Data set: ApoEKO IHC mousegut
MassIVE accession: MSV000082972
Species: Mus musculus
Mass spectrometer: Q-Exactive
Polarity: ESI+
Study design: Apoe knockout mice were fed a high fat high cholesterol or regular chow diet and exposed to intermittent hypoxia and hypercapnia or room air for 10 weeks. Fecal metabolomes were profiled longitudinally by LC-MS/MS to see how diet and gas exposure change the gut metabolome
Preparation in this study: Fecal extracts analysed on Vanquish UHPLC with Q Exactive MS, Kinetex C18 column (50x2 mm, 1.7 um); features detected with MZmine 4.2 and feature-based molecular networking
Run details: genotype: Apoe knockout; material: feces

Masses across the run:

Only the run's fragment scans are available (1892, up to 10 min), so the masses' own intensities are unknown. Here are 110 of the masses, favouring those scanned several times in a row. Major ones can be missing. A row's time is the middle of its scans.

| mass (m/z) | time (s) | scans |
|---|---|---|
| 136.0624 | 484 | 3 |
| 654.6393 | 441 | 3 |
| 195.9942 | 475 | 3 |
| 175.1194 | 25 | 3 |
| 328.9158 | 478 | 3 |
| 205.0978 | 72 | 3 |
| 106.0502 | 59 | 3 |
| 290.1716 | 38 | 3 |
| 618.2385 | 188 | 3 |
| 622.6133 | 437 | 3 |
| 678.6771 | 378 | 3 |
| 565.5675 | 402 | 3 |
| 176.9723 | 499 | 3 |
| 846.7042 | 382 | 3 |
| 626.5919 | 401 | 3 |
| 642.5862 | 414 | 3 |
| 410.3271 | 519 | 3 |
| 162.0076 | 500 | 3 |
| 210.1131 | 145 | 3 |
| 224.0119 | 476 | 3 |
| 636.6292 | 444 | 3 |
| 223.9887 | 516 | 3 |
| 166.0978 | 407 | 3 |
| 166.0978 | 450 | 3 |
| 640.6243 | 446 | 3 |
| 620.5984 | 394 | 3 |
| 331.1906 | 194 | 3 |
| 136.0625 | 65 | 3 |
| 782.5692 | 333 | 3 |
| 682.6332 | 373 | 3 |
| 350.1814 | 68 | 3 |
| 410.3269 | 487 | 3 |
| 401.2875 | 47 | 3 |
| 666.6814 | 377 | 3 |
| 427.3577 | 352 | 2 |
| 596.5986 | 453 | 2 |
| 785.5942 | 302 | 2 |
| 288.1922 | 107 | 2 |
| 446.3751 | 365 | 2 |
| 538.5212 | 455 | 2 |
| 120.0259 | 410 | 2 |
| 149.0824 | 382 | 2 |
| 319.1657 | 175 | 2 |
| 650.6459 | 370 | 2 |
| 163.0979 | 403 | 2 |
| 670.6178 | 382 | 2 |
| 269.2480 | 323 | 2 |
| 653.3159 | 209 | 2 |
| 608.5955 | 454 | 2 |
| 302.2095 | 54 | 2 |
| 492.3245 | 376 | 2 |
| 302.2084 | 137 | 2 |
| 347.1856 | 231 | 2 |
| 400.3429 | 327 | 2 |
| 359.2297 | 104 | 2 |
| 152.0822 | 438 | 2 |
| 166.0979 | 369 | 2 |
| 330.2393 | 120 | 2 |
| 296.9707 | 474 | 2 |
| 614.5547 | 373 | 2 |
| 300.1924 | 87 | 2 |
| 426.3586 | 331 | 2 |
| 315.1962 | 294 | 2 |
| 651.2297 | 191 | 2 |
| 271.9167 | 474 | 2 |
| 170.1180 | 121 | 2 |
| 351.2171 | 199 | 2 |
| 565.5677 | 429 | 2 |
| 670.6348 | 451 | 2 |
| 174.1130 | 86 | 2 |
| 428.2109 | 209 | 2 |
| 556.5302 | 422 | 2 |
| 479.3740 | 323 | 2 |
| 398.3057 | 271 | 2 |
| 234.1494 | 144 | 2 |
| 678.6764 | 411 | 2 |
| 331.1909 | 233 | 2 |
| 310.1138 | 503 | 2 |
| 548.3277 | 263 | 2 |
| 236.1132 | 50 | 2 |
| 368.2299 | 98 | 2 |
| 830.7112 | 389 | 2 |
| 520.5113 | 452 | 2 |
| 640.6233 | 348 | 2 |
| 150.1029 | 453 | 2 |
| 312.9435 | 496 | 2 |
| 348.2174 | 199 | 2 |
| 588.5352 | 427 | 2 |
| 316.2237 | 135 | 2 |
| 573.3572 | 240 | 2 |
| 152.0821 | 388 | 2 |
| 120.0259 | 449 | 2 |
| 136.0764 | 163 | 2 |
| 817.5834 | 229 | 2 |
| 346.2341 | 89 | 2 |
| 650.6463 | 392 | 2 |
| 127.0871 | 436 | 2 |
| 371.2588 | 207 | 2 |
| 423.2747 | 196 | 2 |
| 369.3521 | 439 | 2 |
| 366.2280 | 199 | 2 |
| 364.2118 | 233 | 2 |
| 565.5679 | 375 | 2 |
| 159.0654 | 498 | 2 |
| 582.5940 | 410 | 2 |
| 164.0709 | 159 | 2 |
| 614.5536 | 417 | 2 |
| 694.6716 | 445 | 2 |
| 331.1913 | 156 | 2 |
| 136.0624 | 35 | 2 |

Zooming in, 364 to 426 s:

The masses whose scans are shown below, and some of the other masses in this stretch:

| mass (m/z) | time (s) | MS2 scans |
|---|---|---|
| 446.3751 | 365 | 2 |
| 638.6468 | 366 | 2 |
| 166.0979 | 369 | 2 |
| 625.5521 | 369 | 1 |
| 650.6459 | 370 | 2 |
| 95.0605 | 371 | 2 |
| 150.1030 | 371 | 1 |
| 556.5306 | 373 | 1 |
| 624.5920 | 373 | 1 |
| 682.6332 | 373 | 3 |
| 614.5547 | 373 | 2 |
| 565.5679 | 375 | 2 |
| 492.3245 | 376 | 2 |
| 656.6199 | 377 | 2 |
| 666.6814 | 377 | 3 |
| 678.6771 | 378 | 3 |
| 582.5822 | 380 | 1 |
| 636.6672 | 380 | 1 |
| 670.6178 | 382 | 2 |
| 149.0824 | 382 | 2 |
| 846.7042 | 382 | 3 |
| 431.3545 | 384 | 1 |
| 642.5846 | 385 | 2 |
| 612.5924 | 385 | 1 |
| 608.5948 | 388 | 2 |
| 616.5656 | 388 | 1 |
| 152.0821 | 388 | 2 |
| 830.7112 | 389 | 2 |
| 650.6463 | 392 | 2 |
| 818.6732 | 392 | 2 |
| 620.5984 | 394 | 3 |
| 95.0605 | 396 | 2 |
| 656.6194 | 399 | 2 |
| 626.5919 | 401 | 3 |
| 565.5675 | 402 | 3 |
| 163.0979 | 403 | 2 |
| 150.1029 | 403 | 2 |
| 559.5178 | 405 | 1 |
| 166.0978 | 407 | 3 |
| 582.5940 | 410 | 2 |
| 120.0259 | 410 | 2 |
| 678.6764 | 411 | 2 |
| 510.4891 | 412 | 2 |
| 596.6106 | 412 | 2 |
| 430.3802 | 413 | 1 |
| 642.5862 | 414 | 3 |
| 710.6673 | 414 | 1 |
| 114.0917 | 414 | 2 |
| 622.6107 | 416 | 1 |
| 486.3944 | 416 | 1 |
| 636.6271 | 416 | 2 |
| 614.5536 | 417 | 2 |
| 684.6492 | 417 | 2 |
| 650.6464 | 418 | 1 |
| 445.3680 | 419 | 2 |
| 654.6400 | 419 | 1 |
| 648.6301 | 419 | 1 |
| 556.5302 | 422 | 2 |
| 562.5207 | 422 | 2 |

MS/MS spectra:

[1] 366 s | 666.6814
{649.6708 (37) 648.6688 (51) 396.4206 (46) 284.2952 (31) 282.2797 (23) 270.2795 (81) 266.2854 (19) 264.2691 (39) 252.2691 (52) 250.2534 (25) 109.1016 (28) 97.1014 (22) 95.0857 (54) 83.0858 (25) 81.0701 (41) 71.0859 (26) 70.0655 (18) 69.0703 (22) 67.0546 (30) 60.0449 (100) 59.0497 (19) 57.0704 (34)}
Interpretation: By mass alone: 109.1016 C8H13+, 97.1014 C7H13+, 95.0857 C7H11+, 83.0858 C6H11+, 81.0701 C6H9+, 71.0859 C5H11+, 70.0655 C4H8N+, 69.0703 C5H9+, 67.0546 C5H7+, 60.0449 C2H6NO+, 59.0497 C3H7O+, 57.0704 C4H9+.

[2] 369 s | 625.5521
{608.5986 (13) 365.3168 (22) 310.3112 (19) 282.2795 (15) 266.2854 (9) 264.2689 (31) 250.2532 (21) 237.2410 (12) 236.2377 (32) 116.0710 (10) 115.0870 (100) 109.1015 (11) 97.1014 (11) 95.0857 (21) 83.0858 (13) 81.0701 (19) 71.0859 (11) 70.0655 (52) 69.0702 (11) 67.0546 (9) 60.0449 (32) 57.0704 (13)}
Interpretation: Candidate ion formulas, none certain: C37H73N2O5+ 0.73. Assuming C37H73N2O5+: fragment formulas: 365.3168 C22H41N2O2+, 310.3112 C20H40NO+, 282.2795 C18H36NO+, 266.2854 C18H36N+, 264.2689 C18H34N+, 250.2532 C17H32N+, 236.2377 C16H30N+, 116.0710 C5H10NO2+, 115.0870 C5H11N2O+, 109.1015 C8H13+, 97.1014 C7H13+, 95.0857 C7H11+, 83.0858 C6H11+, 81.0701 C6H9+, 71.0859 C5H11+, 70.0655 C4H8N+, 69.0702 C5H9+, 67.0546 C5H7+, 60.0449 C2H6NO+, 57.0704 C4H9+.

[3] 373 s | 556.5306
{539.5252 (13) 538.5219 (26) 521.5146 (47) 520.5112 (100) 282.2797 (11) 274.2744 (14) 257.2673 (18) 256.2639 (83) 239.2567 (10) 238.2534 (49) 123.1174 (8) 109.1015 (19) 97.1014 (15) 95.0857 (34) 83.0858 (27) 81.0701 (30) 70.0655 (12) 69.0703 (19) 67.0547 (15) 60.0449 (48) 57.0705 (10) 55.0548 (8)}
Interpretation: A weak lead: Cer 34:0;O3, C34H69NO4, [M+H]+.
Annotated peaks:
m/z 538.5219 C34H68NO3+ (H2O lost)
m/z 520.5112 C34H66NO2+ (2 H2O lost)
m/z 282.2797 C18H36NO+
m/z 274.2744 C16H36NO2+
m/z 256.2639 C16H34NO+
m/z 238.2534 C16H32N+
m/z 123.1174 C9H15+
m/z 109.1015 C8H13+
m/z 97.1014 C7H13+
m/z 95.0857 C7H11+
m/z 83.0858 C6H11+
m/z 81.0701 C6H9+
m/z 70.0655 C4H8N+
m/z 69.0703 C5H9+
m/z 67.0547 C5H7+
m/z 60.0449 C2H6NO+
m/z 57.0705 C4H9+
m/z 55.0548 C4H7+

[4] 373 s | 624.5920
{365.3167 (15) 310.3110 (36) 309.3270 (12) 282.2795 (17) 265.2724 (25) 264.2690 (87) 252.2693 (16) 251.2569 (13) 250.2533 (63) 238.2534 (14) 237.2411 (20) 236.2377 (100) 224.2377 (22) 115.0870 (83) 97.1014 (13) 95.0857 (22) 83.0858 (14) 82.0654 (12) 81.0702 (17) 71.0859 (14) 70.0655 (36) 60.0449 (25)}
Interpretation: By mass alone: 115.0870 C5H11N2O+, 97.1014 C7H13+, 95.0857 C7H11+, 83.0858 C6H11+, 82.0654 C5H8N+, 81.0702 C6H9+, 71.0859 C5H11+, 70.0655 C4H8N+, 60.0449 C2H6NO+.

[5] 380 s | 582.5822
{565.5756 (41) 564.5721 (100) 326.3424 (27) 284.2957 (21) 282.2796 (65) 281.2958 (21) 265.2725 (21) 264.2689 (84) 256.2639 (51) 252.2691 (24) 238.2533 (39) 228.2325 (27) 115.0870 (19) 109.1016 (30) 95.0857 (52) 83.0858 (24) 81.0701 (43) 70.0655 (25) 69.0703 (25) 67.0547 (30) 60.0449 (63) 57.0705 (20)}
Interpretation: Probably Cer 37:0;O2, C37H75NO3, as [M+H]+.
Annotated peaks:
m/z 564.5721 C37H74NO2+ (H2O lost)
m/z 326.3424 C21H44NO+
m/z 284.2957 C18H38NO+
m/z 282.2796 C18H36NO+
m/z 264.2689 C18H34N+
m/z 256.2639 C16H34NO+
m/z 252.2691 C17H34N+
m/z 238.2533 C16H32N+
m/z 228.2325 C14H30NO+
m/z 109.1016 C8H13+
m/z 95.0857 C7H11+
m/z 83.0858 C6H11+
m/z 81.0701 C6H9+
m/z 70.0655 C4H8N+
m/z 69.0703 C5H9+
m/z 67.0547 C5H7+
m/z 60.0449 C2H6NO+
m/z 57.0705 C4H9+

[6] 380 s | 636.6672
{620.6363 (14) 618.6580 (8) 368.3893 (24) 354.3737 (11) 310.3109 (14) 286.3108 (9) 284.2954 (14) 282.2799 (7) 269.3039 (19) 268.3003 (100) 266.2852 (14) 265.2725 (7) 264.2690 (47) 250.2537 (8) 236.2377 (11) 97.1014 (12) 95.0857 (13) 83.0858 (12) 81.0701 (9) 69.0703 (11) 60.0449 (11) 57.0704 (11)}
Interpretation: Likely formula C42H85NO2 ([M+H]+, ion C42H86NO2+). This scan alone may not settle the call.
Ranked candidates for C42H85NO2 [M+H]+:
N-[(2S,3R)-3-hydroxyoctadecan-2-yl]tetracosanamide, CCCCCCCCCCCCCCCCCCCCCCCC(=O)NC(C)C(O)CCCCCCCCCCCCCCC (46%)
N-(1-hydroxyoctadecan-2-yl)tetracosanamide, CCCCCCCCCCCCCCCCCCCCCCCC(=O)NC(CO)CCCCCCCCCCCCCCCC (6%)
not listed (48%)
Annotated peaks:
m/z 620.6363 C41H82NO2+ (CH4 lost)
m/z 618.6580 C42H84NO+ (H2O lost)
m/z 368.3893 C24H50NO+
m/z 354.3737 C23H48NO+
m/z 310.3109 C20H40NO+
m/z 286.3108 C18H40NO+
m/z 284.2954 C18H38NO+
m/z 282.2799 C18H36NO+
m/z 268.3003 C18H38N+
m/z 266.2852 C18H36N+
m/z 264.2690 C18H34N+
m/z 250.2537 C17H32N+
m/z 236.2377 C16H30N+
m/z 97.1014 C7H13+
m/z 95.0857 C7H11+
m/z 83.0858 C6H11+
m/z 81.0701 C6H9+
m/z 69.0703 C5H9+
m/z 60.0449 C2H6NO+
m/z 57.0704 C4H9+

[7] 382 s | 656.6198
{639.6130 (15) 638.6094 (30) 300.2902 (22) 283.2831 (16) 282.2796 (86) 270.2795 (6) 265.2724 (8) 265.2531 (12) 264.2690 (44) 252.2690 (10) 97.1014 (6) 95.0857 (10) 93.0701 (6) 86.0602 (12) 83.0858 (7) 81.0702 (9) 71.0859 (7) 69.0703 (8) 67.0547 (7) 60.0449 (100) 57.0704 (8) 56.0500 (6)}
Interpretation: A weak lead: Cer 40:0;O4, C40H81NO5, [M+H]+.
Annotated peaks:
m/z 638.6094 C40H80NO4+ (H2O lost)
m/z 300.2902 C18H38NO2+
m/z 282.2796 C18H36NO+
m/z 270.2795 C17H36NO+
m/z 265.2531 C18H33O+
m/z 264.2690 C18H34N+
m/z 252.2690 C17H34N+
m/z 97.1014 C7H13+
m/z 95.0857 C7H11+
m/z 93.0701 C7H9+
m/z 86.0602 C4H8NO+
m/z 83.0858 C6H11+
m/z 81.0702 C6H9+
m/z 71.0859 C5H11+
m/z 69.0703 C5H9+
m/z 67.0547 C5H7+
m/z 60.0449 C2H6NO+
m/z 57.0704 C4H9+
m/z 56.0500 C3H6N+

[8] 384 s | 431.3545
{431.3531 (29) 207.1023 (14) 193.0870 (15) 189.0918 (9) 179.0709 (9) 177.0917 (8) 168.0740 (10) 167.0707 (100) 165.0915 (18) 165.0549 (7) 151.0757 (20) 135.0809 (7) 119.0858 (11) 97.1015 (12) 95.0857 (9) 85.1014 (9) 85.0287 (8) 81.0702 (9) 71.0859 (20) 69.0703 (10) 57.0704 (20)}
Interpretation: Likely formula C28H46O3 ([M+H]+, ion C28H47O3+).
Ranked candidates for C28H46O3 [M+H]+:
CC(=CCC1=C(O)C(C)=C(C)C(=O)C1=O)CCCC(C)CCCC(C)CCCC(C)C (25%)
CC1=C(C)C2=C(CCC(C)(CCCC(C)CCCC(C)CCCC(C)C)O2)C(=O)C1=O (19%)
2-hexadecyl-2,7,8-trimethyl-3,4-dihydrochromene-5,6-dione, CCCCCCCCCCCCCCCCC1(C)CCC2=C(O1)C(C)=C(C)C(=O)C2=O (3%)
not listed (53%)
Annotated peaks:
m/z 431.3531 C28H47O3+ precursor
m/z 207.1023 C12H15O3+
m/z 193.0870 C11H13O3+
m/z 189.0918 C12H13O2+
m/z 179.0709 C10H11O3+
m/z 177.0917 C11H13O2+
m/z 167.0707 C9H11O3+
m/z 165.0915 C10H13O2+
m/z 165.0549 C9H9O3+
m/z 151.0757 C9H11O2+
m/z 135.0809 C9H11O+
m/z 119.0858 C9H11+
m/z 97.1015 C7H13+
m/z 95.0857 C7H11+
m/z 85.1014 C6H13+
m/z 85.0287 C4H5O2+
m/z 81.0702 C6H9+
m/z 71.0859 C5H11+
m/z 69.0703 C5H9+
m/z 57.0704 C4H9+

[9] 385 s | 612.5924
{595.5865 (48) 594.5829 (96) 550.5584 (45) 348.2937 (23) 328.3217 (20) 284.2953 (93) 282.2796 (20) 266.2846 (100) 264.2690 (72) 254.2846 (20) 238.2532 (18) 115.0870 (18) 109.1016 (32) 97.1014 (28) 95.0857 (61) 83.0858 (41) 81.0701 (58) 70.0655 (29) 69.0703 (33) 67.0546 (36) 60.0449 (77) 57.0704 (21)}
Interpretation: Likely formula C38H77NO4 ([M+H]+, ion C38H78NO4+). Likely class: Sphingolipids.
Annotated peaks:
m/z 594.5829 C38H76NO3+ (H2O lost)
m/z 550.5584 C36H72NO2+ (C2H6O2 lost)
m/z 328.3217 C20H42NO2+
m/z 284.2953 C18H38NO+
m/z 282.2796 C18H36NO+
m/z 266.2846 C18H36N+
m/z 264.2690 C18H34N+
m/z 254.2846 C17H36N+
m/z 238.2532 C16H32N+
m/z 109.1016 C8H13+
m/z 97.1014 C7H13+
m/z 95.0857 C7H11+
m/z 83.0858 C6H11+
m/z 81.0701 C6H9+
m/z 70.0655 C4H8N+
m/z 69.0703 C5H9+
m/z 67.0546 C5H7+
m/z 60.0449 C2H6NO+
m/z 57.0704 C4H9+

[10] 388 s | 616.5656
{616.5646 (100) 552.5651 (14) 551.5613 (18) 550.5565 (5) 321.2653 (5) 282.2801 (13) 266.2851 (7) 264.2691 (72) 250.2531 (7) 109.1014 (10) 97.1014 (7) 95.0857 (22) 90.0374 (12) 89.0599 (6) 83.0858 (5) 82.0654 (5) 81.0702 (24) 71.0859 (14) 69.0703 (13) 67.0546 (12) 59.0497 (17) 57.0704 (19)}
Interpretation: A weak lead: Cer 38:1;O2, C38H75NO3, [M+Na]+. Another ion of the same compound would help confirm this.
Annotated peaks:
m/z 616.5646 C38H75NNaO3+ precursor
m/z 550.5565 C36H72NO2+ (C2H3NaO lost)
m/z 282.2801 C18H36NO+
m/z 266.2851 C18H36N+
m/z 264.2691 C18H34N+
m/z 250.2531 C17H32N+
m/z 109.1014 C8H13+
m/z 97.1014 C7H13+
m/z 95.0857 C7H11+
m/z 83.0858 C6H11+
m/z 82.0654 C5H8N+
m/z 81.0702 C6H9+
m/z 71.0859 C5H11+
m/z 69.0703 C5H9+
m/z 67.0546 C5H7+
m/z 59.0497 C3H7O+
m/z 57.0704 C4H9+

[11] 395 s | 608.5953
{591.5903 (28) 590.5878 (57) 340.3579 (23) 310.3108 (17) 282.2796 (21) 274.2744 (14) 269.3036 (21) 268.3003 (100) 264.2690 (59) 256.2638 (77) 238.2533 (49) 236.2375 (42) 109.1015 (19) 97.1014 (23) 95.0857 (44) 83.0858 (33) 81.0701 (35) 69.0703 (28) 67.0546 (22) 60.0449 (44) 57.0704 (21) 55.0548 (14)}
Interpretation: By mass alone: 109.1015 C8H13+, 97.1014 C7H13+, 95.0857 C7H11+, 83.0858 C6H11+, 81.0701 C6H9+, 69.0703 C5H9+, 67.0546 C5H7+, 60.0449 C2H6NO+, 57.0704 C4H9+, 55.0548 C4H7+.

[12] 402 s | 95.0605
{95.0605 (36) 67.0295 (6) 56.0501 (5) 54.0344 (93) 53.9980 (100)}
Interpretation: Ion formula C5H7N2+; adduct and structure open.

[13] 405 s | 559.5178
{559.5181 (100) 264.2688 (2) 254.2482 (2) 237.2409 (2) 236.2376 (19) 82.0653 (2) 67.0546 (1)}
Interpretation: Tentatively N-[2-(hexadecanoylamino)ethyl]hexadecanamide, CCCCCCCCCCCCCCCC(=O)NCCNC(=O)CCCCCCCCCCCCCCC or a related isomer (C34H68N2O2, [M+Na]+). Likely class: Fatty Acyls. Another ion of the same compound would help confirm this.
Annotated peaks:
m/z 559.5181 C34H68N2NaO2+ precursor
m/z 264.2688 C18H34N+
m/z 254.2482 C16H32NO+
m/z 236.2376 C16H30N+
m/z 82.0653 C5H8N+
m/z 67.0546 C5H7+

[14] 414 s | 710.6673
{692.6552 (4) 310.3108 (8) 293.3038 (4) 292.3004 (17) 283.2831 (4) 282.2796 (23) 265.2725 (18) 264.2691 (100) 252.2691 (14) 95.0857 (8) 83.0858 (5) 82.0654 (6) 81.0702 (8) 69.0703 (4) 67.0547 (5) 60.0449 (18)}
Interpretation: A weak lead: Cer 44:1;O4, C44H87NO5, [M+H]+.
Annotated peaks:
m/z 692.6552 C44H86NO4+ (H2O lost)
m/z 310.3108 C20H40NO+
m/z 292.3004 C20H38N+
m/z 282.2796 C18H36NO+
m/z 264.2691 C18H34N+
m/z 252.2691 C17H34N+
m/z 95.0857 C7H11+
m/z 83.0858 C6H11+
m/z 82.0654 C5H8N+
m/z 81.0702 C6H9+
m/z 69.0703 C5H9+
m/z 67.0547 C5H7+
m/z 60.0449 C2H6NO+

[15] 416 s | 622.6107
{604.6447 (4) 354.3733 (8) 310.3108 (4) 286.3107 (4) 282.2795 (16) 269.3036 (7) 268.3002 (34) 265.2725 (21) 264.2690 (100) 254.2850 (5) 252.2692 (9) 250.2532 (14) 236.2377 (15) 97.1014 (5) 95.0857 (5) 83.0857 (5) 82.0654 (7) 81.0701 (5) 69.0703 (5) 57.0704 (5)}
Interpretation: Likely formula C40H79NO3 ([M+H]+, ion C40H80NO3+). Likely class: Sphingolipids.
Annotated peaks:
m/z 354.3733 C23H48NO+
m/z 310.3108 C20H40NO+
m/z 286.3107 C18H40NO+
m/z 282.2795 C18H36NO+
m/z 268.3002 C18H38N+
m/z 264.2690 C18H34N+
m/z 254.2850 C17H36N+
m/z 252.2692 C17H34N+
m/z 250.2532 C17H32N+
m/z 236.2377 C16H30N+
m/z 97.1014 C7H13+
m/z 95.0857 C7H11+
m/z 83.0857 C6H11+
m/z 82.0654 C5H8N+
m/z 81.0701 C6H9+
m/z 69.0703 C5H9+
m/z 57.0704 C4H9+

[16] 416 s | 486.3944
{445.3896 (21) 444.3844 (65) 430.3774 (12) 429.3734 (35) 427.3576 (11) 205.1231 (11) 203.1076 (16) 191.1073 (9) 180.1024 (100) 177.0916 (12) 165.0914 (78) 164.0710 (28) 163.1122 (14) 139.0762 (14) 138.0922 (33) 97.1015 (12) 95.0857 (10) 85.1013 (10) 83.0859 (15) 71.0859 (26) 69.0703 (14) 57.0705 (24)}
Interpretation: Ion formula C31H52NO3+; adduct and structure open.
Annotated peaks:
m/z 444.3844 C29H50NO2+ (C2H2O lost)
m/z 429.3734 C29H49O2+ (C2H3NO lost)
m/z 427.3576 C29H47O2+ (C2H5NO lost)
m/z 205.1231 C13H17O2+
m/z 203.1076 C13H15O2+
m/z 191.1073 C12H15O2+
m/z 180.1024 C10H14NO2+
m/z 177.0916 C11H13O2+
m/z 165.0914 C10H13O2+
m/z 164.0710 C9H10NO2+
m/z 163.1122 C11H15O+
m/z 139.0762 C8H11O2+
m/z 138.0922 C8H12NO+
m/z 97.1015 C7H13+
m/z 95.0857 C7H11+
m/z 85.1013 C6H13+
m/z 83.0859 C6H11+
m/z 71.0859 C5H11+
m/z 69.0703 C5H9+
m/z 57.0705 C4H9+

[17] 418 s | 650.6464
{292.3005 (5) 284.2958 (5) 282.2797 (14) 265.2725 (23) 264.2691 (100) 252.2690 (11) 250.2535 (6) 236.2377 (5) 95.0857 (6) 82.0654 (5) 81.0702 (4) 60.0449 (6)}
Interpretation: [M+H]+ of Cer 18:1;O2/24:0, C42H83NO3 (rule-based lipid annotation).
Annotated peaks:
m/z 292.3005 C20H38N+
m/z 284.2958 C18H38NO+
m/z 282.2797 C18H36NO+
m/z 264.2691 C18H34N+
m/z 252.2690 C17H34N+
m/z 250.2535 C17H32N+
m/z 236.2377 C16H30N+
m/z 95.0857 C7H11+
m/z 82.0654 C5H8N+
m/z 81.0702 C6H9+
m/z 60.0449 C2H6NO+

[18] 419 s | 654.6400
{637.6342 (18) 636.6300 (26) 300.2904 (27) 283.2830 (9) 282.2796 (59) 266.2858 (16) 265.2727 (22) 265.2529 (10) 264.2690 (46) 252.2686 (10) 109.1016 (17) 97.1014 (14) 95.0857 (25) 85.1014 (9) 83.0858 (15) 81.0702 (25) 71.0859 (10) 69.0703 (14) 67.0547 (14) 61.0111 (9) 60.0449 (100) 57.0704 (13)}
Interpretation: A weak lead: Cer 41:0;O3, C41H83NO4, [M+H]+.
Annotated peaks:
m/z 636.6300 C41H82NO3+ (H2O lost)
m/z 300.2904 C18H38NO2+
m/z 282.2796 C18H36NO+
m/z 266.2858 C18H36N+
m/z 265.2529 C18H33O+
m/z 264.2690 C18H34N+
m/z 252.2686 C17H34N+
m/z 109.1016 C8H13+
m/z 97.1014 C7H13+
m/z 95.0857 C7H11+
m/z 85.1014 C6H13+
m/z 83.0858 C6H11+
m/z 81.0702 C6H9+
m/z 71.0859 C5H11+
m/z 69.0703 C5H9+
m/z 67.0547 C5H7+
m/z 60.0449 C2H6NO+
m/z 57.0704 C4H9+

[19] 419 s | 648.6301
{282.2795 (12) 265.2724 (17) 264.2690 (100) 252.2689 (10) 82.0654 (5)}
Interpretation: [M+H]+ of Cer 18:1;O2/24:1, C42H81NO3 (rule-based lipid annotation).
Annotated peaks:
m/z 282.2795 C18H36NO+
m/z 264.2690 C18H34N+
m/z 252.2689 C17H34N+
m/z 82.0654 C5H8N+

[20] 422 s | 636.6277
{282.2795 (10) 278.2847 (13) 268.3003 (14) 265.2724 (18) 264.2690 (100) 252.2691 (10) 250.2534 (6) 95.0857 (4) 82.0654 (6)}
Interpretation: Comes out with scan 18, and together they fit one molecule, C41H83NO4, as [M+H]+ there and [M+H-H2O]+ here. Going by this scan only: Cer 18:1;O2/23:0, C41H81NO3, [M+H]+; ceramide by its class-specific fragments.
Annotated peaks:
m/z 282.2795 C18H36NO+
m/z 278.2847 C19H36N+
m/z 268.3003 C18H38N+
m/z 264.2690 C18H34N+
m/z 252.2691 C17H34N+
m/z 250.2534 C17H32N+
m/z 95.0857 C7H11+
m/z 82.0654 C5H8N+

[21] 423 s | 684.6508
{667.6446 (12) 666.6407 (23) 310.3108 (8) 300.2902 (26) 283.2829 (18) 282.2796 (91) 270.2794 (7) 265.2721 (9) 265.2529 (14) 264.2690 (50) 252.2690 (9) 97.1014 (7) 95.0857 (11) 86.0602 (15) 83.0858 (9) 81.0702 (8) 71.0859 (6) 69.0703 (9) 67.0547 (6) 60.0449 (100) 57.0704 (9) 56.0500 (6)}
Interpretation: Likely formula C42H85NO5 ([M+H]+, ion C42H86NO5+). Likely class: Sphingolipids.
Annotated peaks:
m/z 666.6407 C42H84NO4+ (H2O lost)
m/z 310.3108 C20H40NO+
m/z 300.2902 C18H38NO2+
m/z 282.2796 C18H36NO+
m/z 270.2794 C17H36NO+
m/z 265.2529 C18H33O+
m/z 264.2690 C18H34N+
m/z 252.2690 C17H34N+
m/z 97.1014 C7H13+
m/z 95.0857 C7H11+
m/z 86.0602 C4H8NO+
m/z 83.0858 C6H11+
m/z 81.0702 C6H9+
m/z 71.0859 C5H11+
m/z 69.0703 C5H9+
m/z 67.0547 C5H7+
m/z 60.0449 C2H6NO+
m/z 57.0704 C4H9+
m/z 56.0500 C3H6N+

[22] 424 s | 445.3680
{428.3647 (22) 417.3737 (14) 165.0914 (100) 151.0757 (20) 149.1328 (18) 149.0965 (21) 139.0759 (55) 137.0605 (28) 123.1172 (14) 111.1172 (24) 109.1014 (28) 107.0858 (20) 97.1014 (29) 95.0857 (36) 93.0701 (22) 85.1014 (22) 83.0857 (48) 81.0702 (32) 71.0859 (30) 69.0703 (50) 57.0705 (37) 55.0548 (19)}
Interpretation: Ion formula C29H49O3+; adduct and structure open.
Annotated peaks:
m/z 428.3647 C29H48O2+•
m/z 417.3737 C28H49O2+ (CO lost)
m/z 165.0914 C10H13O2+
m/z 151.0757 C9H11O2+
m/z 149.1328 C11H17+
m/z 149.0965 C10H13O+
m/z 139.0759 C8H11O2+
m/z 137.0605 C8H9O2+
m/z 123.1172 C9H15+
m/z 111.1172 C8H15+
m/z 109.1014 C8H13+
m/z 107.0858 C8H11+
m/z 97.1014 C7H13+
m/z 95.0857 C7H11+
m/z 93.0701 C7H9+
m/z 85.1014 C6H13+
m/z 83.0857 C6H11+
m/z 81.0702 C6H9+
m/z 71.0859 C5H11+
m/z 69.0703 C5H9+
m/z 57.0705 C4H9+
m/z 55.0548 C4H7+

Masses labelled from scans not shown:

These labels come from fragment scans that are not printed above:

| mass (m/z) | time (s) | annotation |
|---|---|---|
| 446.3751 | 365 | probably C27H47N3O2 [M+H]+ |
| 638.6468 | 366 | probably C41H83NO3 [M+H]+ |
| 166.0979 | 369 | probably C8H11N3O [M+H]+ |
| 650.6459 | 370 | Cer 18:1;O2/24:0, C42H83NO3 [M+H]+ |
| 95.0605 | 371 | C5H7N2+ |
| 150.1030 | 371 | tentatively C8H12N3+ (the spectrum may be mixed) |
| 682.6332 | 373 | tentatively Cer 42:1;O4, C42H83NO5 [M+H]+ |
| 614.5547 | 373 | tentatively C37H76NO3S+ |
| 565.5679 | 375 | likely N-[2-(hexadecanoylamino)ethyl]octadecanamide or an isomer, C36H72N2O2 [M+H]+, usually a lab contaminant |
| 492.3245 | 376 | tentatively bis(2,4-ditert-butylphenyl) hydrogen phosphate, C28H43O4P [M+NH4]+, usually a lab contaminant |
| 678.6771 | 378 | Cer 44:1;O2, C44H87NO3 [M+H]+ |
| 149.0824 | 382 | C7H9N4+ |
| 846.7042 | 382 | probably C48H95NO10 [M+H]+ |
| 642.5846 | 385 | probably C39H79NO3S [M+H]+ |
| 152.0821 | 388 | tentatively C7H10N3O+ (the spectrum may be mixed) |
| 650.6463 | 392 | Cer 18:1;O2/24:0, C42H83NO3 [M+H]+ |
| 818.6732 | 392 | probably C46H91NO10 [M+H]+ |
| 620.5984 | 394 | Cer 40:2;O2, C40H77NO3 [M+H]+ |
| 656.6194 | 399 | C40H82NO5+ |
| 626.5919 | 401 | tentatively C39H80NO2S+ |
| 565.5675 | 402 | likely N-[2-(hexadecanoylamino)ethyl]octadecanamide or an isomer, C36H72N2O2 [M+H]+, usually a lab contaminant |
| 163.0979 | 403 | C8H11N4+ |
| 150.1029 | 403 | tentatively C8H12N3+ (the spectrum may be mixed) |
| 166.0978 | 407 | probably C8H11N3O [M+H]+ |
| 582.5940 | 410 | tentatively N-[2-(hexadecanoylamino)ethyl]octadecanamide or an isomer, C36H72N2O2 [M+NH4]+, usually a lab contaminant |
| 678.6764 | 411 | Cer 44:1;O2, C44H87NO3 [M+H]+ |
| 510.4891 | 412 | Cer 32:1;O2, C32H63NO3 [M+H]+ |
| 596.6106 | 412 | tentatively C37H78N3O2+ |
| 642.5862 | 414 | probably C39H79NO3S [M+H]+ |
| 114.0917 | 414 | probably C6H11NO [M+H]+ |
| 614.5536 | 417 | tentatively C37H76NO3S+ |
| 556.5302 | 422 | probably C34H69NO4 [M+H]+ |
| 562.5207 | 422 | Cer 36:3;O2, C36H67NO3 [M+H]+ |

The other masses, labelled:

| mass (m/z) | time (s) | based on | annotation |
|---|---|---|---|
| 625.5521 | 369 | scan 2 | unlabelled |
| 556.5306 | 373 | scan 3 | tentatively Cer 34:0;O3, C34H69NO4 [M+H]+ |
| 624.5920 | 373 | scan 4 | unlabelled |
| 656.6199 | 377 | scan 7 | tentatively Cer 40:0;O4, C40H81NO5 [M+H]+ |
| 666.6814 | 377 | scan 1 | unlabelled |
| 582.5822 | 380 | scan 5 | likely Cer 37:0;O2, C37H75NO3 [M+H]+ |
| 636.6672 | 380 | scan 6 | probably C42H85NO2 [M+H]+ |
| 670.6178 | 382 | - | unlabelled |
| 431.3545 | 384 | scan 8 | probably C28H46O3 [M+H]+ |
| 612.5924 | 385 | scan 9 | probably C38H77NO4 [M+H]+ |
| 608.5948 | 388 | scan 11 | unlabelled |
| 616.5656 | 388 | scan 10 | tentatively Cer 38:1;O2, C38H75NO3 [M+Na]+ |
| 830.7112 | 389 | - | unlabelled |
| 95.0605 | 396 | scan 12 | probably C5H7N2+ |
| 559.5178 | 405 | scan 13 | tentatively N-[2-(hexadecanoylamino)ethyl]hexadecanamide or an isomer, C34H68N2O2 [M+Na]+, usually a lab contaminant |
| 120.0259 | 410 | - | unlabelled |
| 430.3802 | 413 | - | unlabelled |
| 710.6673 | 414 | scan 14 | tentatively Cer 44:1;O4, C44H87NO5 [M+H]+ |
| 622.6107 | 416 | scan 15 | probably C40H79NO3 [M+H]+ |
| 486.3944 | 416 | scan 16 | C31H52NO3+ |
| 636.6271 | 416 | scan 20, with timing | Cer 18:1;O2/23:0, C41H81NO3 [M+H]+, though it may just be [M+H-H2O]+ of the molecule that gives 654.6400 (tentatively Cer 41:0;O3) |
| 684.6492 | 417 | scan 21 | probably C42H85NO5 [M+H]+ |
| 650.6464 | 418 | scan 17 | Cer 18:1;O2/24:0, C42H83NO3 [M+H]+ |
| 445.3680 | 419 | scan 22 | C29H49O3+ |
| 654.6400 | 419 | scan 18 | tentatively Cer 41:0;O3, C41H83NO4 [M+H]+ |
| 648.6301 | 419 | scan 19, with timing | Cer 18:1;O2/24:1, C42H81NO3 [M+H]+, though it may just be [M+H-2H2O]+ of the molecule that gives 684.6492 (C42H85NO5) |